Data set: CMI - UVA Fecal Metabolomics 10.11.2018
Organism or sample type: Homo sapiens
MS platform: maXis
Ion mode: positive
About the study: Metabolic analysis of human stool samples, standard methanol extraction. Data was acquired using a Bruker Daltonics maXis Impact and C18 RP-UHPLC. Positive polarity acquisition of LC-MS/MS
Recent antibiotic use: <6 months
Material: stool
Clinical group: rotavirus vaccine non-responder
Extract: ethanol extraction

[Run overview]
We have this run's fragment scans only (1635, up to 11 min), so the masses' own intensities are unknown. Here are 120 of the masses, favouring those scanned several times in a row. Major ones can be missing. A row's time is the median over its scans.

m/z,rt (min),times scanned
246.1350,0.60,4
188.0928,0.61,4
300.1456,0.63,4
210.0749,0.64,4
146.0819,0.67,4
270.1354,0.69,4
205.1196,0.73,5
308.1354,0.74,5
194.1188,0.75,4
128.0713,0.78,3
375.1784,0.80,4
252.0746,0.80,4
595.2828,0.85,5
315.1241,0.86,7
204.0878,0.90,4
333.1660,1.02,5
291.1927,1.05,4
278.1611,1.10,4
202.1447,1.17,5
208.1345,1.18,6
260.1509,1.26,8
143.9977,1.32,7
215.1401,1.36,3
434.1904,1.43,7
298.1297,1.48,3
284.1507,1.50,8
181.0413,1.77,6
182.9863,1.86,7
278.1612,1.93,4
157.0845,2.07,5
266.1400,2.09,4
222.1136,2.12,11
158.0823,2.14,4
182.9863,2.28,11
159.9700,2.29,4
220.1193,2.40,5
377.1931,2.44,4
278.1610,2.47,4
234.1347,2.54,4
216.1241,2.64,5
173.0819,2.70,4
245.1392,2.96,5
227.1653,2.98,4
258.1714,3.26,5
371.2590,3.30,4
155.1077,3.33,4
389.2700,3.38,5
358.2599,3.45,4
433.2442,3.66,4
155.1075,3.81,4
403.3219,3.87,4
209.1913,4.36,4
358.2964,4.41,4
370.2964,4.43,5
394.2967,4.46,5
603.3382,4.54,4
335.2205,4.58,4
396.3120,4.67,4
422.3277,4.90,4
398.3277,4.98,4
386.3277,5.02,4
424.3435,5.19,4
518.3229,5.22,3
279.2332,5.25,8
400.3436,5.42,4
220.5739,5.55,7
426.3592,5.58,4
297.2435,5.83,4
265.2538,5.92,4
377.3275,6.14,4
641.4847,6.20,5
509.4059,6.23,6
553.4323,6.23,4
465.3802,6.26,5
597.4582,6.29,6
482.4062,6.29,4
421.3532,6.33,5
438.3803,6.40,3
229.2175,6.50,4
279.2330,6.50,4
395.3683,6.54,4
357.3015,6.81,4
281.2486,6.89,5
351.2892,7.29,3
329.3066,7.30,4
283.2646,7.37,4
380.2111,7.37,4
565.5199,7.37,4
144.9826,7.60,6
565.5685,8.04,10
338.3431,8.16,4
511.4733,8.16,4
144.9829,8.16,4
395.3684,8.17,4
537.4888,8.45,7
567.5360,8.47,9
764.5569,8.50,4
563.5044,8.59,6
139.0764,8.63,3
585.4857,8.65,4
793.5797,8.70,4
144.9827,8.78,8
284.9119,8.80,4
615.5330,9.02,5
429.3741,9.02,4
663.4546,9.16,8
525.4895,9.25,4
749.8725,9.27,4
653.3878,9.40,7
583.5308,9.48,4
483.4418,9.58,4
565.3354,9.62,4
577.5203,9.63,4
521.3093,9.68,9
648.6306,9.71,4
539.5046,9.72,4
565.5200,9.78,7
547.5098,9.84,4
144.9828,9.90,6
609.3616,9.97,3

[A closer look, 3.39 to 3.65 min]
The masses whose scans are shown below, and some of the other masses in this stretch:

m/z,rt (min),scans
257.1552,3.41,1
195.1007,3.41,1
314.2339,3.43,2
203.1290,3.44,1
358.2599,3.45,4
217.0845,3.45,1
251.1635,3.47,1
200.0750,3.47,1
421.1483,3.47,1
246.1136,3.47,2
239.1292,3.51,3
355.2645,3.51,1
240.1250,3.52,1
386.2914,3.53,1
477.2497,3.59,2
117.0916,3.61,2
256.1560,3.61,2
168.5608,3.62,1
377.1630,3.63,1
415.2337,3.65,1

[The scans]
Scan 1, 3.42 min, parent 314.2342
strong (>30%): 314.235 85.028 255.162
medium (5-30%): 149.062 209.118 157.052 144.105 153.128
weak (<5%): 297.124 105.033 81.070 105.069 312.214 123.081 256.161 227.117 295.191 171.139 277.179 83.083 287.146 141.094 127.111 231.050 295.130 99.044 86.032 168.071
Composition C17H32NO4+; not identified further. This scan alone may not settle the call.

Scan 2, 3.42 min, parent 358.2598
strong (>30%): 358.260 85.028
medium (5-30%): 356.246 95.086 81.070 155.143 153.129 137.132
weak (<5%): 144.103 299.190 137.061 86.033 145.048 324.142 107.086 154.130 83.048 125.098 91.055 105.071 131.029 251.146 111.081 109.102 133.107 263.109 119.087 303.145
Lipid: CAR 12:1;O (C19H35NO5, [M+H]+).
Assigned peaks:
358.260 = C19H36NO5+ precursor
155.143 = C10H19O+
153.129 = C10H17O+
144.103 = C7H14NO2+
137.132 = C10H17+
137.061 = C8H9O2+
111.081 = C7H11O+
109.102 = C8H13+
107.086 = C8H11+
105.071 = C8H9+
95.086 = C7H11+
91.055 = C7H7+
85.028 = C4H5O2+
81.070 = C6H9+

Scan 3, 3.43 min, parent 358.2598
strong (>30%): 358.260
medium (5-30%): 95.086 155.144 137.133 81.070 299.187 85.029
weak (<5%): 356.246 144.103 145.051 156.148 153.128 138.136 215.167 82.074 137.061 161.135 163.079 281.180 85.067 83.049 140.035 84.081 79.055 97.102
[M+H]+ of CAR 12:1;O, C19H35NO5 (rule-based lipid annotation).
Assigned peaks:
358.260 = C19H36NO5+ precursor
299.187 = C16H27O5+ (loss of C3H9N)
155.144 = C10H19O+
153.128 = C10H17O+
145.051 = C6H9O4+
144.103 = C7H14NO2+
137.133 = C10H17+
137.061 = C8H9O2+
95.086 = C7H11+
85.029 = C4H5O2+
81.070 = C6H9+

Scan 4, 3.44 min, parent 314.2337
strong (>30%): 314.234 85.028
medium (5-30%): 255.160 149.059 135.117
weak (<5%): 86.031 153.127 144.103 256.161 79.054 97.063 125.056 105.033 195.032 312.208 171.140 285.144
CAR 10:1, C17H31NO4, [M+H]+; acylcarnitine by its class-specific fragments. The chain is known only by its carbons and double bonds.
Assigned peaks:
314.234 = C17H32NO4+ precursor
255.160 = C14H23O4+ (loss of C3H9N)
153.127 = C10H17O+ (loss of C7H15NO3)
144.103 = C7H14NO2+ (loss of C10H18O2)
135.117 = C10H15+ (loss of C7H17NO4)
85.028 = C4H5O2+

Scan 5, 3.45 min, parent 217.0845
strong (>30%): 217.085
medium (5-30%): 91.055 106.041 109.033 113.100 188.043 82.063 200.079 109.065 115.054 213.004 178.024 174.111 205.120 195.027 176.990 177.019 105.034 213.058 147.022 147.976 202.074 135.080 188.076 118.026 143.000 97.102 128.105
Tentative composition C11H14NaO3+.

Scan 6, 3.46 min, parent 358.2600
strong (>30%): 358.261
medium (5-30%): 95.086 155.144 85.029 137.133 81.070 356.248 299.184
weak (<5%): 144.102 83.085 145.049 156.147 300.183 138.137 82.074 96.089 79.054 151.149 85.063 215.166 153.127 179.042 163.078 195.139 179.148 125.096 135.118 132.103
Lipid: CAR 12:1;O (C19H35NO5, [M+H]+). The places of the oxygens and of any double bond are not determined.
Assigned peaks:
358.261 = C19H36NO5+ precursor
300.183 = C15H26NO5+ (loss of C4H10)
195.139 = C12H19O2+ (loss of C7H17NO3)
155.144 = C10H19O+
151.149 = C11H19+
144.102 = C7H14NO2+
137.133 = C10H17+
135.118 = C10H15+
132.103 = C6H14NO2+
125.096 = C8H13O+
95.086 = C7H11+
85.029 = C4H5O2+
83.085 = C6H11+
81.070 = C6H9+
79.054 = C6H7+

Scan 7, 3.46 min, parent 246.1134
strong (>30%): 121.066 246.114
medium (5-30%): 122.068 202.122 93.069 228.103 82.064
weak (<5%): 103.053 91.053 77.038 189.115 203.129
Composition C14H16NO3+; not identified further.
Assigned peaks:
246.114 = C14H16NO3+ precursor
228.103 = C14H14NO2+ (loss of H2O)
121.066 = C8H9O+ (loss of C6H7NO2)
93.069 = C7H9+ (loss of C7H7NO3)

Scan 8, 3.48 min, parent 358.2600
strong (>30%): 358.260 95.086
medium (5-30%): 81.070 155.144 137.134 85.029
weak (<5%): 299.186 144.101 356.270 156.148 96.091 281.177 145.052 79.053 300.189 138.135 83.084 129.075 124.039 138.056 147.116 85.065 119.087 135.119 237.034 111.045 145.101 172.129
Composition C19H36NO5+; not identified further.
Assigned peaks:
358.260 = C19H36NO5+ precursor
299.186 = C16H27O5+ (loss of C3H9N)
281.177 = C16H25O4+
155.144 = C10H19O+
95.086 = C7H11+
85.029 = C4H5O2+
81.070 = C6H9+

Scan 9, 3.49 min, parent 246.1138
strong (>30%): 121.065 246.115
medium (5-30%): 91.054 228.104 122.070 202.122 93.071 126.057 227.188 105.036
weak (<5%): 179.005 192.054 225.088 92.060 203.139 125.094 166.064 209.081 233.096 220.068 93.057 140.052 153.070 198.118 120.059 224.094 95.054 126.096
Composition C14H16NO3+; not identified further.
Assigned peaks:
246.115 = C14H16NO3+ precursor
202.122 = C13H16NO+ (loss of CO2)
121.065 = C8H9O+ (loss of C6H7NO2)
93.071 = C7H9+ (loss of C7H7NO3)
91.054 = C7H7+ (loss of C7H9NO3)

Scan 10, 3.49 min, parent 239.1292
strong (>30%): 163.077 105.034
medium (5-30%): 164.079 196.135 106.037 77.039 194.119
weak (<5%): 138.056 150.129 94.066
C13H19O4+; most likely C13H18O4 as [M+H]+. No structure assigned. Class: Benzene and substituted derivatives.
Assigned peaks:
163.077 = C10H11O2+ (loss of C3H8O2)
105.034 = C7H5O+ (loss of C6H14O3)
77.039 = C6H5+ (loss of C7H14O4)

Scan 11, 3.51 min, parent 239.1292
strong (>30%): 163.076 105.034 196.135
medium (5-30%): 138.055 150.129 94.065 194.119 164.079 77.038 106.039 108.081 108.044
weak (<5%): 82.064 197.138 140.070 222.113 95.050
C13H19O4+; most likely C13H18O4 as [M+H]+. No structure assigned. Class: Benzene and substituted derivatives.
Assigned peaks:
163.076 = C10H11O2+ (loss of C3H8O2)
105.034 = C7H5O+ (loss of C6H14O3)
77.038 = C6H5+ (loss of C7H14O4)
Structure candidates for C13H18O4 [M+H]+, most likely first:
1-(2-hydroxypropoxy)propan-2-yl benzoate, CC(O)COCC(C)OC(=O)c1ccccc1, p=0.07
1-(1-hydroxypropan-2-yloxy)propan-2-yl benzoate, CC(CO)OCC(C)OC(=O)c1ccccc1, p=0.03
none of these, p=0.90

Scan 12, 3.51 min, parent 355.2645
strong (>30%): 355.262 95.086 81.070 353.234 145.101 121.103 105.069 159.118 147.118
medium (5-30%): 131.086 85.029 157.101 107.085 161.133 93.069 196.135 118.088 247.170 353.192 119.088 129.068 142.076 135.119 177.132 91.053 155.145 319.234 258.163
Composition C24H35O2+; not identified further.

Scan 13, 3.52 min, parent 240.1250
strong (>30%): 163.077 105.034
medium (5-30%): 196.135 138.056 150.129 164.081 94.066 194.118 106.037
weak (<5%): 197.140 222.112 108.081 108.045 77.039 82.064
C12H18NO4+; most likely C12H17NO4 as [M+H]+. No structure assigned.
Assigned peaks:
196.135 = C11H18NO2+ (loss of CO2)
194.118 = C11H16NO2+ (loss of CH2O2)
163.077 = C10H11O2+ (loss of C2H7NO2)
150.129 = C10H16N+ (loss of C2H2O4)
138.056 = C7H8NO2+ (loss of C5H10O2)
105.034 = C7H5O+ (loss of C5H13NO3)
94.066 = C6H8N+ (loss of C6H10O4)

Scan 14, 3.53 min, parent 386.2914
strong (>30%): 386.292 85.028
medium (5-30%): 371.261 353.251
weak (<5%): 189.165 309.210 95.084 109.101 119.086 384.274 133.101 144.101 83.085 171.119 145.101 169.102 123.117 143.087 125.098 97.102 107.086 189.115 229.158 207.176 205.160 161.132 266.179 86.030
Level 3: CAR 14:1;O | C21H39NO5 | [M+H]+.
Assigned peaks:
386.292 = C21H40NO5+ precursor
189.165 = C14H21+
169.102 = C13H13+
145.101 = C11H13+
133.101 = C10H13+
123.117 = C9H15+
119.086 = C9H11+
109.101 = C8H13+
85.028 = C4H5O2+
83.085 = C6H11+

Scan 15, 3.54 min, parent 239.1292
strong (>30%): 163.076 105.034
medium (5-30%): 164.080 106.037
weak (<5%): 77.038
C13H19O4+; most likely C13H18O4 as [M+H]+. No structure assigned. Class: Benzene and substituted derivatives.
Assigned peaks:
163.076 = C10H11O2+ (loss of C3H8O2)
105.034 = C7H5O+ (loss of C6H14O3)

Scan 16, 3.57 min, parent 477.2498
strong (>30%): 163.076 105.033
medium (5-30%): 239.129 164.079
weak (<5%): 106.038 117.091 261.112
Composition C26H37O8+; not identified further. Class: Benzene and substituted derivatives.
Assigned peaks:
239.129 = C13H19O4+
163.076 = C10H11O2+
105.033 = C7H5O+

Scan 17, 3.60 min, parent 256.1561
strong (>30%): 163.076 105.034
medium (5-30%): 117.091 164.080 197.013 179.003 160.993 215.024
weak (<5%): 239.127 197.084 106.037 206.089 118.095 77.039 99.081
C13H22NO4+; most likely C13H18O4 as [M+NH4]+. No structure assigned. Class: Benzene and substituted derivatives.
Assigned peaks:
239.127 = C13H19O4+ (loss of NH3)
163.076 = C10H11O2+
117.091 = C6H13O2+ (loss of C7H9NO2)
105.034 = C7H5O+
Structure candidates for C13H18O4 [M+NH4]+, most likely first:
1-(2-hydroxypropoxy)propan-2-yl benzoate, CC(O)COCC(C)OC(=O)c1ccccc1, p=0.28
1-(1-hydroxypropan-2-yloxy)propan-2-yl benzoate, CC(CO)OCC(C)OC(=O)c1ccccc1, p=0.09
2-(2-hydroxypropoxy)propyl benzoate, CC(O)COC(C)COC(=O)c1ccccc1, p=0.07
2-(1-hydroxypropan-2-yloxy)propyl benzoate, CC(CO)OC(C)COC(=O)c1ccccc1, p=0.03
none of these, p=0.53

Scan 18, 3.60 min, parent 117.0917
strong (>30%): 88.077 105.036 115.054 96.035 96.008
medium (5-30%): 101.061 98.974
Tentative composition C6H13O2+. Much of the strong signal is not assigned to this ion.

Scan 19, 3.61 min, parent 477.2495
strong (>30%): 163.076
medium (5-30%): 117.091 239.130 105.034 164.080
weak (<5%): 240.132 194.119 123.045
Appears at about the same time as scan 17, and the two masses fit one molecule, C13H18O4, as [M+NH4]+ there and [2M+H]+ here. That would make the ion C26H37O8+.
Assigned peaks:
239.130 = C13H19O4+
163.076 = C10H11O2+
117.091 = C6H13O2+
105.034 = C7H5O+

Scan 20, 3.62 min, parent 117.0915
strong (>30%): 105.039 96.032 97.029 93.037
C6H13O2+; most likely C6H12O2 as [M+H]+. No structure assigned. Much of the strong signal is not assigned to this ion.

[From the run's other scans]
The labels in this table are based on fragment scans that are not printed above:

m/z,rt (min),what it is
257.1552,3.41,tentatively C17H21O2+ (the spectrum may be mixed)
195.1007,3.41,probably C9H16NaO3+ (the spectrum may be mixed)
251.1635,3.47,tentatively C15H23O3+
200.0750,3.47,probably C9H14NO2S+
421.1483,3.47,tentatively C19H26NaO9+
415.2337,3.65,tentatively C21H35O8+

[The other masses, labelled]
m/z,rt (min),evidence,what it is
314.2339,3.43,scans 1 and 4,"CAR 10:1, C17H31NO4 [M+H]+"
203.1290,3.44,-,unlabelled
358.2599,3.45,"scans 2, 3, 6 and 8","CAR 12:1;O, C19H35NO5 [M+H]+"
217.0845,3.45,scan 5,tentatively C11H14NaO3+
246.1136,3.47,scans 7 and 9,C14H16NO3+
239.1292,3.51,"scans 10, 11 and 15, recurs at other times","probably C13H18O4 [M+H]+ (perhaps background, or a peak's tail)"
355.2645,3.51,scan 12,probably C24H35O2+
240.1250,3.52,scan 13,probably C12H17NO4 [M+H]+
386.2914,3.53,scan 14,"CAR 14:1;O, C21H39NO5 [M+H]+"
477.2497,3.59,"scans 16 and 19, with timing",probably [2M+H]+ of the molecule that gives 256.1560 (C13H18O4)
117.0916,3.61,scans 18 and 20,probably C6H12O2 [M+H]+ (the spectrum may be mixed)
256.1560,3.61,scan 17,probably C13H18O4 [M+NH4]+
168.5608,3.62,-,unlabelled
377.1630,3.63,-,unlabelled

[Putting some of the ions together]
- At 3.61 min, 2 masses probably come from one molecule, C13H18O4: 256.1560 [M+NH4]+ and 477.2497 [2M+H]+.